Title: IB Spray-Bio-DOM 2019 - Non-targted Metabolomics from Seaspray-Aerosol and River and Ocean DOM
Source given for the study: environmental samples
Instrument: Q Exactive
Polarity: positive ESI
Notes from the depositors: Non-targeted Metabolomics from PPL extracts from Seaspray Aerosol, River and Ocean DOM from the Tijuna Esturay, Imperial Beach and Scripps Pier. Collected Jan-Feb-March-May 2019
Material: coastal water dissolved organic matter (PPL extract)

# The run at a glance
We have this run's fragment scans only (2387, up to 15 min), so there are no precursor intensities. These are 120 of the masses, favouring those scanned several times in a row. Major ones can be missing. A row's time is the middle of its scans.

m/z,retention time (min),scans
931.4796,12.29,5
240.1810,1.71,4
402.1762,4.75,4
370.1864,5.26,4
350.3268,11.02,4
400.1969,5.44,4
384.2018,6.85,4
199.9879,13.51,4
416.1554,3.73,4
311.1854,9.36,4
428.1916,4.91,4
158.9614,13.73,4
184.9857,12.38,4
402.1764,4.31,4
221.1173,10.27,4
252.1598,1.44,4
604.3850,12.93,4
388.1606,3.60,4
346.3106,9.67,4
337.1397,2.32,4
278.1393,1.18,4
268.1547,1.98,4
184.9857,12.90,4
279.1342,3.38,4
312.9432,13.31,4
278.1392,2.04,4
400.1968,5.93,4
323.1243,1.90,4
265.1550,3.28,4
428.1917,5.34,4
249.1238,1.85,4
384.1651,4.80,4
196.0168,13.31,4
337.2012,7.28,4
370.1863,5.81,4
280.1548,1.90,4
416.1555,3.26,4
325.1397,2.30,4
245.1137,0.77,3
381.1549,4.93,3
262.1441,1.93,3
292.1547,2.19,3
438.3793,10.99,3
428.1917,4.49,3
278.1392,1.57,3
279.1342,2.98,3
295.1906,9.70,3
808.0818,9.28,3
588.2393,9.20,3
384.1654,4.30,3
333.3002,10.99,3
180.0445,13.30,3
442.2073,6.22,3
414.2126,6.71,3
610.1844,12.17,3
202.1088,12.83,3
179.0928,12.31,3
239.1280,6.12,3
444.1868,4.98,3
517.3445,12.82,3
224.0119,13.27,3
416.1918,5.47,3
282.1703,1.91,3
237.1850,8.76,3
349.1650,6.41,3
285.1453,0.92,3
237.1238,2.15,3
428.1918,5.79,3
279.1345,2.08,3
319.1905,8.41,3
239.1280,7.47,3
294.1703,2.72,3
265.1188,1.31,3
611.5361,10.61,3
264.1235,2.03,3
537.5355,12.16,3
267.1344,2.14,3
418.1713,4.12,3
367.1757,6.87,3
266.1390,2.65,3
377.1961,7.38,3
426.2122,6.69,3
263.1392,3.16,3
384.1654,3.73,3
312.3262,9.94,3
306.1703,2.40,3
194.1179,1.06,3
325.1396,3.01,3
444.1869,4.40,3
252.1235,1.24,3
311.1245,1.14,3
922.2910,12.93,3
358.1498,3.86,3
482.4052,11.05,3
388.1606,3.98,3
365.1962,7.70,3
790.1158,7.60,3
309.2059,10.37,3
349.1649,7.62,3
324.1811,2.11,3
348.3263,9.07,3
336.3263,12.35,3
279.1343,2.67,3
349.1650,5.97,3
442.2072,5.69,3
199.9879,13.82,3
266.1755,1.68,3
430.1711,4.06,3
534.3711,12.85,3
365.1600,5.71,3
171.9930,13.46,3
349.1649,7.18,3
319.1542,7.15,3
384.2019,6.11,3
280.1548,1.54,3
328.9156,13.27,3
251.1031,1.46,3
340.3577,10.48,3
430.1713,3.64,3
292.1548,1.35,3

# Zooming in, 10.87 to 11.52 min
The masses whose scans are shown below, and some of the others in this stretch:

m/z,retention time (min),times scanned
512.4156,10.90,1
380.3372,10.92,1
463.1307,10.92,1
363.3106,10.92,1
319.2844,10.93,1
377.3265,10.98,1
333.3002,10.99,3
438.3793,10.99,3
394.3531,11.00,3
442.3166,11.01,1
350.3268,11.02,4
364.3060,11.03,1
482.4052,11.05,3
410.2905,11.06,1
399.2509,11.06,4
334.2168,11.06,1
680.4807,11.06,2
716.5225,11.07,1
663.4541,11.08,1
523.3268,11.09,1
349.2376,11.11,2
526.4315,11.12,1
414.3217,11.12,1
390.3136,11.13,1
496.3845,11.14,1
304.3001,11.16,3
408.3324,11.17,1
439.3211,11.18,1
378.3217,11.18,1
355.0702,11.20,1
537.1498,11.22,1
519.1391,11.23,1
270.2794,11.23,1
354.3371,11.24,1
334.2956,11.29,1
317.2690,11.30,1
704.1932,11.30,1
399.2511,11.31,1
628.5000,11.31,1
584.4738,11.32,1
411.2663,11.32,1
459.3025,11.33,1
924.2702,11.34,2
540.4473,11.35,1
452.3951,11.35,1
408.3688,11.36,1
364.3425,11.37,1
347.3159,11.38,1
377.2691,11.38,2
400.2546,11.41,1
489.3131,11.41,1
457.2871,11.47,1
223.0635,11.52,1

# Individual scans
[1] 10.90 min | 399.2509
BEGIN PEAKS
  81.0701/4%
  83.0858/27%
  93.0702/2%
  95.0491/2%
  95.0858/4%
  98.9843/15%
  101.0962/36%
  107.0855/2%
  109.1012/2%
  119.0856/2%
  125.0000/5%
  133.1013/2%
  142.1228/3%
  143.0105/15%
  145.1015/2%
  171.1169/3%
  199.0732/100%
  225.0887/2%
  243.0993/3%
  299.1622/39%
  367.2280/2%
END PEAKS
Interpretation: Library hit: Tri(butoxyethyl)phosphate; C18H39O7P; [M+H]+; CCCCOCCOP(=O)(OCCOCCCC)OCCOCCCC.
Assigned peaks: 83.0858 C6H11+; 98.9843 H4O4P+; 101.0962 C6H13O+; 125.0000 C2H6O4P+; 143.0105 C2H8O5P+; 199.0732 C6H16O5P+; 225.0887 C8H18O5P+; 243.0993 C8H20O6P+; 299.1622 C12H28O6P+

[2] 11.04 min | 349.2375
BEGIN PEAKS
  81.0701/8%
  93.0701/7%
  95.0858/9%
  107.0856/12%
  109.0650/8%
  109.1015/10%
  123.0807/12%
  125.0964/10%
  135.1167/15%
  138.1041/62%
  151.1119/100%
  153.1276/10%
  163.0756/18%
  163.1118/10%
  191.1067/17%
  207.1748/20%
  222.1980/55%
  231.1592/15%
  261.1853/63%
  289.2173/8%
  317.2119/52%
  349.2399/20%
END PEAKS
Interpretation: Composition C21H33O4+; not identified further. Confidence 1.00.
Assigned peaks: 81.0701 C6H9+; 93.0701 C7H9+; 95.0858 C7H11+; 107.0856 C8H11+; 109.0650 C7H9O+; 109.1015 C8H13+; 123.0807 C8H11O+; 125.0964 C8H13O+; 135.1167 C10H15+; 151.1119 C10H15O+; 153.1276 C10H17O+; 163.0756 C10H11O2+; 163.1118 C11H15O+; 191.1067 C12H15O2+; 207.1748 C14H23O+; 231.1592 C12H23O4+; 261.1853 C17H25O2+ (loss of C4H8O2); 289.2173 C19H29O2+ (loss of C2H4O2); 317.2119 C20H29O3+ (loss of CH4O); 349.2399 C21H33O4+ (precursor)

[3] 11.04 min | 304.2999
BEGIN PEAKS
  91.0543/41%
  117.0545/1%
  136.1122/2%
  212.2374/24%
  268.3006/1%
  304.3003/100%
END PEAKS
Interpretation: C21H38N+; most likely C21H38N as [M]+. No structure assigned. Confidence 0.87.
Assigned peaks: 91.0543 C7H7+; 212.2374 C14H30N+ (loss of C7H8); 304.3003 C21H38N+ (precursor)

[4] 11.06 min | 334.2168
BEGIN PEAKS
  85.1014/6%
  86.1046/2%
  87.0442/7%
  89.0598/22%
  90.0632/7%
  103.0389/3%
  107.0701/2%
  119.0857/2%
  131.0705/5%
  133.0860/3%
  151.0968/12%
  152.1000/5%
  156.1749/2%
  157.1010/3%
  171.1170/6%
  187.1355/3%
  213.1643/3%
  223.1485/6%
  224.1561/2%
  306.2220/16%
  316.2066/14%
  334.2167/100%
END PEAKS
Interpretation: Mass differences fit H2O to 316.2066, CO to 306.2220. By mass alone: 171.1170 C13H15+, 157.1010 C12H13+, 156.1749 C10H22N+, 133.0860 C6H13O3+, 131.0705 C6H11O3+, 119.0857 C9H11+, 107.0701 C4H11O3+, 103.0389 C4H7O3+, 89.0598 C4H9O2+, 87.0442 C4H7O2+, 85.1014 C6H13+. Possible markers: 89.0598 (polyethylene glycol unit).

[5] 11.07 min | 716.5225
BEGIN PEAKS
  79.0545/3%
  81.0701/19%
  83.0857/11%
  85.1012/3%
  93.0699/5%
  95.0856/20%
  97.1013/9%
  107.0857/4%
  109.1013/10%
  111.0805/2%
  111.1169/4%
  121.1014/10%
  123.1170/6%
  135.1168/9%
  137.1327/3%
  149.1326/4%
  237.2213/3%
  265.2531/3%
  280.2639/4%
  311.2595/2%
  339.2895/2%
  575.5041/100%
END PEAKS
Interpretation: [M+H]+ of PE 34:2, C39H74NO8P (rule-based lipid annotation).
Assigned peaks: 81.0701 C6H9+; 83.0857 C6H11+; 93.0699 C7H9+; 95.0856 C7H11+; 97.1013 C7H13+; 107.0857 C8H11+; 109.1013 C8H13+; 121.1014 C9H13+; 123.1170 C9H15+; 135.1168 C10H15+; 575.5041 C37H67O4+

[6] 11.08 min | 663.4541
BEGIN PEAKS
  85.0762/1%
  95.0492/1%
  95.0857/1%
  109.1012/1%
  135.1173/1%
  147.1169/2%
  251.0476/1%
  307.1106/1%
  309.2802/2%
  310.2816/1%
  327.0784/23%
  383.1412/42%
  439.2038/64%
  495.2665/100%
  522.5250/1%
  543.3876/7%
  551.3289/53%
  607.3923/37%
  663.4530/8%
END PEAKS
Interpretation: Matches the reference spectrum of Tris(2,4-di-tert-butylphenyl)phosphate. Formula C42H63O4P, ion [M+H]+, structure CC(C)(C)c1ccc(OP(=O)(Oc2ccc(C(C)(C)C)cc2C(C)(C)C)Oc2ccc(C(C)(C)C)cc2C(C)(C)C)c(C(C)(C)C)c1.
Assigned peaks: 383.1412 C22H24O4P+; 439.2038 C26H32O4P+; 495.2665 C30H40O4P+; 551.3289 C34H48O4P+; 607.3923 C38H56O4P+ (loss of C4H8); 663.4530 C42H64O4P+ (precursor)

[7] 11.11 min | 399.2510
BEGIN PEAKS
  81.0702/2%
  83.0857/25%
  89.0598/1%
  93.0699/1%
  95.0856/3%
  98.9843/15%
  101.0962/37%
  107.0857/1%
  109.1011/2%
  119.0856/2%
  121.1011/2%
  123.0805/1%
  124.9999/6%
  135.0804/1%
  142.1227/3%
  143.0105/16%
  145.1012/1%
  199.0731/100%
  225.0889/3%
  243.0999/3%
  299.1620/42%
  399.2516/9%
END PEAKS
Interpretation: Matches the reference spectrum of Tri(butoxyethyl)phosphate. Formula C18H39O7P, ion [M+H]+, structure CCCCOCCOP(=O)(OCCOCCCC)OCCOCCCC.
Assigned peaks: 83.0857 C6H11+; 98.9843 H4O4P+; 101.0962 C6H13O+; 124.9999 C2H6O4P+; 143.0105 C2H8O5P+; 199.0731 C6H16O5P+; 225.0889 C8H18O5P+; 243.0999 C8H20O6P+; 299.1620 C12H28O6P+; 399.2516 C18H40O7P+ (precursor)

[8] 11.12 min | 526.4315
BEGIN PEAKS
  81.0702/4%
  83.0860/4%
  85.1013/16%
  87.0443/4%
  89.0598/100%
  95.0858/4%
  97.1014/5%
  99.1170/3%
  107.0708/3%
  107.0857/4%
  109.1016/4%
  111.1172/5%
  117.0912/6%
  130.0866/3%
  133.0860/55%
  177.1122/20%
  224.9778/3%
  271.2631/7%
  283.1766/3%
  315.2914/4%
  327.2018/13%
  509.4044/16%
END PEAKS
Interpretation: C27H60NO8+; most likely C27H56O8 as [M+NH4]+. No structure assigned. Confidence 0.94.
Ranked candidates for C27H56O8 [M+NH4]+: CCCCCCCCCCCCCOCCOCCOCCOCCOCCOCCOCCO: 0.19; CCCCCCCCCCCC(C)OCCOCCOCCOCCOCCOCCOCCO (in silico): 0.10; none of these: 0.71
Assigned peaks: 81.0702 C6H9+; 85.1013 C6H13+; 87.0443 C4H7O2+; 97.1014 C7H13+; 111.1172 C8H15+; 117.0912 C6H13O2+; 271.2631 C17H35O2+; 327.2018 C14H31O8+; 509.4044 C27H57O8+ (loss of NH3)

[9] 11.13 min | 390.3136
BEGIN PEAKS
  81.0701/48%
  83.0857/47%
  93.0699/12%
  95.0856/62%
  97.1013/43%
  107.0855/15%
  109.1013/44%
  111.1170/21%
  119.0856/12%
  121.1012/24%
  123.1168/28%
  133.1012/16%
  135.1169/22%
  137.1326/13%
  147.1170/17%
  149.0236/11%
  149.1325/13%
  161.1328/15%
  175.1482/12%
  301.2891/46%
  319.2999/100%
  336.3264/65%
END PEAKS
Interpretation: Tentative composition C23H45KNO+. Another ion of the same compound would help confirm this. Confidence 0.59.
Assigned peaks: 81.0701 C6H9+; 83.0857 C6H11+; 93.0699 C7H9+; 95.0856 C7H11+; 97.1013 C7H13+; 107.0855 C8H11+; 109.1013 C8H13+; 111.1170 C8H15+; 119.0856 C9H11+; 121.1012 C9H13+; 123.1168 C9H15+; 133.1012 C10H13+; 135.1169 C10H15+; 137.1326 C10H17+; 147.1170 C11H15+; 149.1325 C11H17+; 161.1328 C12H17+; 175.1482 C13H19+; 301.2891 C22H37+; 319.2999 C22H39O+; 336.3264 C22H42NO+ (loss of CH3K)

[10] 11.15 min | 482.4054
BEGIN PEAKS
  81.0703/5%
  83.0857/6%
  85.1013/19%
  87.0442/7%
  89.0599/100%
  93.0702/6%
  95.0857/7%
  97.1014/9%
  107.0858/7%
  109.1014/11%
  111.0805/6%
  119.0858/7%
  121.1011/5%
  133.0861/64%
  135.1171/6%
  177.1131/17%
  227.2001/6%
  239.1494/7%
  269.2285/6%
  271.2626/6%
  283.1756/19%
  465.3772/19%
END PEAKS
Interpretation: C25H56NO7+; most likely C25H52O7 as [M+NH4]+. No structure assigned. Confidence 0.94.
Assigned peaks: 81.0703 C6H9+; 83.0857 C6H11+; 85.1013 C6H13+; 87.0442 C4H7O2+; 93.0702 C7H9+; 95.0857 C7H11+; 97.1014 C7H13+; 107.0858 C8H11+; 109.1014 C8H13+; 111.0805 C7H11O+; 119.0858 C9H11+; 121.1011 C9H13+; 135.1171 C10H15+; 227.2001 C14H27O2+; 239.1494 C10H23O6+; 283.1756 C12H27O7+

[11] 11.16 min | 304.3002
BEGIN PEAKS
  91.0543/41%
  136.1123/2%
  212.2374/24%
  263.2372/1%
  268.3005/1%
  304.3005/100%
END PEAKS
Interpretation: Composition C21H38N+; not identified further. Confidence 1.00. Class: Benzene and substituted derivatives.
Assigned peaks: 91.0543 C7H7+; 212.2374 C14H30N+ (loss of C7H8); 304.3005 C21H38N+ (precursor)

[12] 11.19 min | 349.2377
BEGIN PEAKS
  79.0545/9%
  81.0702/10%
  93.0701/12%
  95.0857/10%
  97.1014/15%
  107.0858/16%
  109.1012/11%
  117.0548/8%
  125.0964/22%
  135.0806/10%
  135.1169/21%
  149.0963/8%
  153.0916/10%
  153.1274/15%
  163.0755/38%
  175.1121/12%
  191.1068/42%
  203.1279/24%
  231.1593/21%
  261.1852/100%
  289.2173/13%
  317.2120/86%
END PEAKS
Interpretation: Composition C21H33O4+; not identified further. Confidence 1.00.
Assigned peaks: 79.0545 C6H7+; 81.0702 C6H9+; 93.0701 C7H9+; 95.0857 C7H11+; 97.1014 C7H13+; 107.0858 C8H11+; 109.1012 C8H13+; 117.0548 C5H9O3+; 125.0964 C8H13O+; 135.0806 C9H11O+; 135.1169 C10H15+; 149.0963 C10H13O+; 153.0916 C9H13O2+; 153.1274 C10H17O+; 163.0755 C10H11O2+; 175.1121 C12H15O+; 191.1068 C12H15O2+; 203.1279 C10H19O4+; 231.1593 C12H23O4+; 261.1852 C17H25O2+ (loss of C4H8O2); 289.2173 C19H29O2+ (loss of C2H4O2); 317.2120 C20H29O3+ (loss of CH4O)

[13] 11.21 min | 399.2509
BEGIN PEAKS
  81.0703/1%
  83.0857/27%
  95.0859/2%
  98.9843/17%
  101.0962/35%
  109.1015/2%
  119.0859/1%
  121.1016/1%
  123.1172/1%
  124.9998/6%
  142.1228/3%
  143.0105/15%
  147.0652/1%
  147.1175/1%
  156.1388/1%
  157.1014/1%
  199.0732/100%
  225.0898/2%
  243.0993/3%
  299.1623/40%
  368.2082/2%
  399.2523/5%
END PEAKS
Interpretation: Level 2: Tri(butoxyethyl)phosphate | C18H39O7P | [M+H]+ | CCCCOCCOP(=O)(OCCOCCCC)OCCOCCCC.
Assigned peaks: 83.0857 C6H11+; 98.9843 H4O4P+; 101.0962 C6H13O+; 124.9998 C2H6O4P+; 143.0105 C2H8O5P+; 199.0732 C6H16O5P+; 225.0898 C8H18O5P+; 243.0993 C8H20O6P+; 299.1623 C12H28O6P+; 399.2523 C18H40O7P+ (precursor)

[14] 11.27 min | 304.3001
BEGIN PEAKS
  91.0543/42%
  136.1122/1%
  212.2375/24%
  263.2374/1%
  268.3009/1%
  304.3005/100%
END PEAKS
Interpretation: Composition C21H38N+; not identified further. Confidence 1.00.
Assigned peaks: 91.0543 C7H7+; 212.2375 C14H30N+ (loss of C7H8); 304.3005 C21H38N+ (precursor)

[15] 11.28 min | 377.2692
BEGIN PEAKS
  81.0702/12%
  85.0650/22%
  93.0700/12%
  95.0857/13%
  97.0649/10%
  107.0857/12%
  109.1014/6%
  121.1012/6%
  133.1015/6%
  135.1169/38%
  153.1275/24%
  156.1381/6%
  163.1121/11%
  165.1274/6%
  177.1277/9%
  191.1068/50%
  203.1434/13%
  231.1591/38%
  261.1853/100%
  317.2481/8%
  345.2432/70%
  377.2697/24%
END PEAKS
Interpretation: Composition C23H37O4+; not identified further. Confidence 0.99.
Assigned peaks: 81.0702 C6H9+; 85.0650 C5H9O+; 93.0700 C7H9+; 95.0857 C7H11+; 97.0649 C6H9O+; 107.0857 C8H11+; 109.1014 C8H13+; 121.1012 C9H13+; 133.1015 C10H13+; 135.1169 C10H15+; 153.1275 C10H17O+; 163.1121 C11H15O+; 165.1274 C11H17O+; 177.1277 C12H17O+; 191.1068 C12H15O2+; 203.1434 C14H19O+; 231.1591 C12H23O4+; 261.1853 C17H25O2+; 317.2481 C21H33O2+ (loss of C2H4O2); 345.2432 C22H33O3+ (loss of CH4O); 377.2697 C23H37O4+ (precursor)

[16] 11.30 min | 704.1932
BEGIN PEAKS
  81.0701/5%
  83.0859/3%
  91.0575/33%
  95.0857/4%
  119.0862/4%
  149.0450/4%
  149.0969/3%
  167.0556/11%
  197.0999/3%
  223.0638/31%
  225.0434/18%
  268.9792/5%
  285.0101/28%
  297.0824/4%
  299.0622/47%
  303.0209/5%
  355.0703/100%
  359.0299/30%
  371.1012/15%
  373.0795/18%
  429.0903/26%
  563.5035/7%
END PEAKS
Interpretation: Likely siloxane background ion. Confidence 0.95.

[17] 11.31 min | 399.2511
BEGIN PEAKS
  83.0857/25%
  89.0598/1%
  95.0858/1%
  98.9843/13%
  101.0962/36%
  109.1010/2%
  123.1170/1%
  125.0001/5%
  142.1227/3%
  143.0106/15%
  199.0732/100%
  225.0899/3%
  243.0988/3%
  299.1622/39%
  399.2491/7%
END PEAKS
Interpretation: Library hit: Tri(butoxyethyl)phosphate; C18H39O7P; [M+H]+; CCCCOCCOP(=O)(OCCOCCCC)OCCOCCCC.
Assigned peaks: 83.0857 C6H11+; 98.9843 H4O4P+; 101.0962 C6H13O+; 125.0001 C2H6O4P+; 143.0106 C2H8O5P+; 199.0732 C6H16O5P+; 243.0988 C8H20O6P+; 299.1622 C12H28O6P+; 399.2491 C18H40O7P+ (precursor)

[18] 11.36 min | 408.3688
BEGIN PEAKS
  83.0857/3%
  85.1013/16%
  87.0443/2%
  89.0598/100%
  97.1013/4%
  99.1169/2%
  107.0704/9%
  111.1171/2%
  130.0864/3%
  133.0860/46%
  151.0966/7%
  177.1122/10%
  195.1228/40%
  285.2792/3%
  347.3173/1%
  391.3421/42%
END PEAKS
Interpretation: C22H50NO5+; most likely C22H46O5 as [M+NH4]+. No structure assigned. Confidence 0.97.
Ranked candidates for C22H46O5 [M+NH4]+: 2-[2-[2-(2-tetradecoxyethoxy)ethoxy]ethoxy]ethanol, CCCCCCCCCCCCCCOCCOCCOCCOCCO: 0.56; none of these: 0.44
Assigned peaks: 85.1013 C6H13+; 107.0704 C4H11O3+; 151.0966 C6H15O4+; 195.1228 C8H19O5+; 391.3421 C22H47O5+ (loss of NH3)

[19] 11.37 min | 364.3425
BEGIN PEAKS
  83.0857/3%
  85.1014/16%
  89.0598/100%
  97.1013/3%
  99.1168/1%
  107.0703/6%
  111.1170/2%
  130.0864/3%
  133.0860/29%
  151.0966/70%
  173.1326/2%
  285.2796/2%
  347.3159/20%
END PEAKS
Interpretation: Tentatively 2-[2-(2-tetradecoxyethoxy)ethoxy]ethanol, CCCCCCCCCCCCCCOCCOCCOCCO or a related isomer (C20H42O4, [M+NH4]+). Confidence 0.53. Class: Organooxygen compounds.
Ranked candidates for C20H42O4 [M+NH4]+: 2-[2-(2-tetradecoxyethoxy)ethoxy]ethanol, CCCCCCCCCCCCCCOCCOCCOCCO: 0.45; none of these: 0.55
Assigned peaks: 85.1014 C6H13+; 107.0703 C4H11O3+; 151.0966 C6H15O4+; 347.3159 C20H43O4+ (loss of NH3)

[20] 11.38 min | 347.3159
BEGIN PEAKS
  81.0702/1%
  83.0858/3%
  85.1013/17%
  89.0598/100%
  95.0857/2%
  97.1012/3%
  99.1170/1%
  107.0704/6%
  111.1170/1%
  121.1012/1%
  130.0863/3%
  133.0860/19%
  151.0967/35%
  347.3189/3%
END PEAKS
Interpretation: Elutes with scan 19, and the two masses fit one molecule, C20H42O4, as [M+NH4]+ there and [M+H]+ here. That would make the ion C20H43O4+.
Assigned peaks: 85.1013 C6H13+; 107.0704 C4H11O3+; 151.0967 C6H15O4+; 347.3189 C20H43O4+ (precursor)

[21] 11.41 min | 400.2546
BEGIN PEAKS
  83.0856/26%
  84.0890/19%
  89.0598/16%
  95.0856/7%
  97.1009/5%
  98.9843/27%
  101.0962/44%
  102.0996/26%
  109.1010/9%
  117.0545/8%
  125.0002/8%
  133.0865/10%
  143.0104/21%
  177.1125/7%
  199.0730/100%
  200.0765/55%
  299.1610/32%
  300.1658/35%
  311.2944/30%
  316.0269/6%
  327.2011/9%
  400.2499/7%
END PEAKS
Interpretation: Likely Tri(butoxyethyl)phosphate, CCCCOCCOP(=O)(OCCOCCCC)OCCOCCCC (C18H39O7P, [M+H]+). Confidence 0.84. Class: Organic phosphoric acids and derivatives. What was isolated is the M+1 isotope of that ion.

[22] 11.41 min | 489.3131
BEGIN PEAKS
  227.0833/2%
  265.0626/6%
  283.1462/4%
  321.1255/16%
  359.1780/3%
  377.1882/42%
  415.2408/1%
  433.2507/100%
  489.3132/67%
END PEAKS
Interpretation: C29H46O4P+; most likely C29H45O4P as [M+H]+. No structure assigned. Confidence 0.89.
Ranked candidates for C29H45O4P [M+H]+: bis(2,4-ditert-butylphenyl) methyl phosphate, COP(=O)(Oc1ccc(C(C)(C)C)cc1C(C)(C)C)Oc1ccc(C(C)(C)C)cc1C(C)(C)C: 0.37; none of these: 0.63
Assigned peaks: 265.0626 C13H14O4P+; 283.1462 C15H24O3P+; 321.1255 C17H22O4P+; 377.1882 C21H30O4P+; 433.2507 C25H38O4P+ (loss of C4H8); 489.3132 C29H46O4P+ (precursor)

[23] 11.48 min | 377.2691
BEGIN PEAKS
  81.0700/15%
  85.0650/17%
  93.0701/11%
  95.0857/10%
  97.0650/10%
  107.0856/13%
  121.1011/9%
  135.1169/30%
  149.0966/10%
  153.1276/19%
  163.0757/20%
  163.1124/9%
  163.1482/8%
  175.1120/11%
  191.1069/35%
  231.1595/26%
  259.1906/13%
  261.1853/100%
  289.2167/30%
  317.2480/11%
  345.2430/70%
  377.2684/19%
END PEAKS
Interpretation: Composition C23H37O4+; not identified further. Confidence 0.99.
Assigned peaks: 81.0700 C6H9+; 85.0650 C5H9O+; 93.0701 C7H9+; 95.0857 C7H11+; 97.0650 C6H9O+; 107.0856 C8H11+; 121.1011 C9H13+; 135.1169 C10H15+; 149.0966 C10H13O+; 153.1276 C10H17O+; 163.0757 C10H11O2+; 163.1124 C11H15O+; 163.1482 C12H19+; 175.1120 C12H15O+; 191.1069 C12H15O2+; 231.1595 C12H23O4+; 259.1906 C14H27O4+; 261.1853 C17H25O2+; 289.2167 C19H29O2+ (loss of C4H8O2); 317.2480 C21H33O2+ (loss of C2H4O2); 345.2430 C22H33O3+ (loss of CH4O); 377.2684 C23H37O4+ (precursor)

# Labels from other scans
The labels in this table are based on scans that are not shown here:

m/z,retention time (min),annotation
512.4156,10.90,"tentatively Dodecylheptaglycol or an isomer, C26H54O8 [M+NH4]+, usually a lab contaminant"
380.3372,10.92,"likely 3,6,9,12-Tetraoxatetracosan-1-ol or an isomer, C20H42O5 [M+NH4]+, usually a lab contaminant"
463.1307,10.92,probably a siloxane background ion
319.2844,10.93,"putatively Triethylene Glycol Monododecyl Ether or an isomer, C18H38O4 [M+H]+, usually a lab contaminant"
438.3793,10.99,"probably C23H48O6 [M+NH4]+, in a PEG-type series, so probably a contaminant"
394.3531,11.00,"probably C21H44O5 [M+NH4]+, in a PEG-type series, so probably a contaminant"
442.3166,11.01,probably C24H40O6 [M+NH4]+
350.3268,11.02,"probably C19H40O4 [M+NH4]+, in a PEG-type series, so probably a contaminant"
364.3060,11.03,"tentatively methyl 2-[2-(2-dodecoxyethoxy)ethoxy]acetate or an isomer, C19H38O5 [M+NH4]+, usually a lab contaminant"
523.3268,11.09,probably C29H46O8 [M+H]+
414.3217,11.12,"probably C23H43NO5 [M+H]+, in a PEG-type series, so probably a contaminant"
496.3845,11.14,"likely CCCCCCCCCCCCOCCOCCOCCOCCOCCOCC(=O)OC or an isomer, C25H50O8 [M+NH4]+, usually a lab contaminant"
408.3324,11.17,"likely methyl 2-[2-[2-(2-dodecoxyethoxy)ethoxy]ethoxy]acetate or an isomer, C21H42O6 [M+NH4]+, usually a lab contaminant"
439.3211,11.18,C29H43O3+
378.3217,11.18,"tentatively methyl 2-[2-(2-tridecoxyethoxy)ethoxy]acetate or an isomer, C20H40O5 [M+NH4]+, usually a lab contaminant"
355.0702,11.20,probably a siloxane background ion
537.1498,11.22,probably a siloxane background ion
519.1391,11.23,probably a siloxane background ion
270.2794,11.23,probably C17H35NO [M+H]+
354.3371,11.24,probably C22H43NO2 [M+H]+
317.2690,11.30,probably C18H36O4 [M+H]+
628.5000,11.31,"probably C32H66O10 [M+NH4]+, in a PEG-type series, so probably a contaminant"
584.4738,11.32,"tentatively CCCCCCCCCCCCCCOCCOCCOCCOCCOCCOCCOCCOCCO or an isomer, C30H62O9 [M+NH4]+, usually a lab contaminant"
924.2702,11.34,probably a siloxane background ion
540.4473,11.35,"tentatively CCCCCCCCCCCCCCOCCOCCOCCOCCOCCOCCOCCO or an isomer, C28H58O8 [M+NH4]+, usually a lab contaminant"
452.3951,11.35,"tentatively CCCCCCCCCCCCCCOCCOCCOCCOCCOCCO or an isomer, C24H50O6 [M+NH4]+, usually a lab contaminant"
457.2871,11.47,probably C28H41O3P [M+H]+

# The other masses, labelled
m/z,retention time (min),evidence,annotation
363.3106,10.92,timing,"probably [M+H]+ of the molecule that gives 380.3372 (likely 3,6,9,12-Tetraoxatetracosan-1-ol or an isomer), usually a lab contaminant"
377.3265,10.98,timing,"probably [M+H]+ of the molecule that gives 394.3531 (C21H44O5), in a PEG-type series, so probably a contaminant"
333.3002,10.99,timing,"probably [M+H]+ of the molecule that gives 350.3268 (C19H40O4), in a PEG-type series, so probably a contaminant"
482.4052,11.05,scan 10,"probably C25H52O7 [M+NH4]+, in a PEG-type series, so probably a contaminant"
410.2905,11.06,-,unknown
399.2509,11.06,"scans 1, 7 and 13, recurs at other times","putatively Tri(butoxyethyl)phosphate, C18H39O7P [M+H]+, usually a lab contaminant (perhaps background, or a peak's tail)"
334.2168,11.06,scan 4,unknown
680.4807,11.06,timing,"probably [M+NH4]+ of the molecule that gives 663.4541 (putatively Tris(2,4-di-tert-butylphenyl)phosphate), usually a lab contaminant"
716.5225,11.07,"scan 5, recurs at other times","PE 34:2, C39H74NO8P [M+H]+ (perhaps background, or a peak's tail)"
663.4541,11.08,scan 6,"putatively Tris(2,4-di-tert-butylphenyl)phosphate, C42H63O4P [M+H]+, usually a lab contaminant"
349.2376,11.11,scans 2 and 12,C21H33O4+
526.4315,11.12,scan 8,"probably C27H56O8 [M+NH4]+, in a PEG-type series, so probably a contaminant"
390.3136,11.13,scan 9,tentatively C23H45KNO+
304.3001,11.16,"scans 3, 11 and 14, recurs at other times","probably C21H38N [M]+ (perhaps background, or a peak's tail)"
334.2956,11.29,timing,probably [M+NH4]+ of the molecule that gives 317.2690 (C18H36O4)
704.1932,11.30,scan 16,probably a siloxane background ion
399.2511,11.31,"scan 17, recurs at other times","putatively Tri(butoxyethyl)phosphate, C18H39O7P [M+H]+, usually a lab contaminant (perhaps background, or a peak's tail)"
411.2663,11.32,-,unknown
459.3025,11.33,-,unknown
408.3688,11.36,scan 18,"probably C22H46O5 [M+NH4]+, in a PEG-type series, so probably a contaminant"
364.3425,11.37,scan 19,"tentatively 2-[2-(2-tetradecoxyethoxy)ethoxy]ethanol or an isomer, C20H42O4 [M+NH4]+, usually a lab contaminant"
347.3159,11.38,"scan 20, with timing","probably [M+H]+ of the molecule that gives 364.3425 (tentatively 2-[2-(2-tetradecoxyethoxy)ethoxy]ethanol or an isomer), usually a lab contaminant"
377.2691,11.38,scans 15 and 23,C23H37O4+
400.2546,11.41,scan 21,perhaps an isotope peak of C18H40O7P+
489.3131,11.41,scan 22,probably C29H45O4P [M+H]+
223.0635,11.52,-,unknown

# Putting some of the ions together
- At 10.92 min, 2 masses probably come from one molecule, likely 3,6,9,12-Tetraoxatetracosan-1-ol or an isomer (C20H42O5), usually a lab contaminant: 380.3372 [M+NH4]+ and 363.3106 [M+H]+.
- At 11.00 min, 2 masses probably come from one molecule, C21H44O5, in a PEG-type series, so probably a contaminant: 394.3531 [M+NH4]+ and 377.3265 [M+H]+.
- At 11.02 min, 2 masses probably come from one molecule, C19H40O4, in a PEG-type series, so probably a contaminant: 350.3268 [M+NH4]+ and 333.3002 [M+H]+.
- At 11.08 min, 2 masses probably come from one molecule, putatively Tris(2,4-di-tert-butylphenyl)phosphate (C42H63O4P), usually a lab contaminant: 663.4541 [M+H]+ and 680.4807 [M+NH4]+.
- At 11.30 min, 2 masses probably come from one molecule, C18H36O4: 317.2690 [M+H]+ and 334.2956 [M+NH4]+.
- At 11.37 min, 2 masses probably come from one molecule, tentatively 2-[2-(2-tetradecoxyethoxy)ethoxy]ethanol or an isomer (C20H42O4), usually a lab contaminant: 364.3425 [M+NH4]+ and 347.3159 [M+H]+.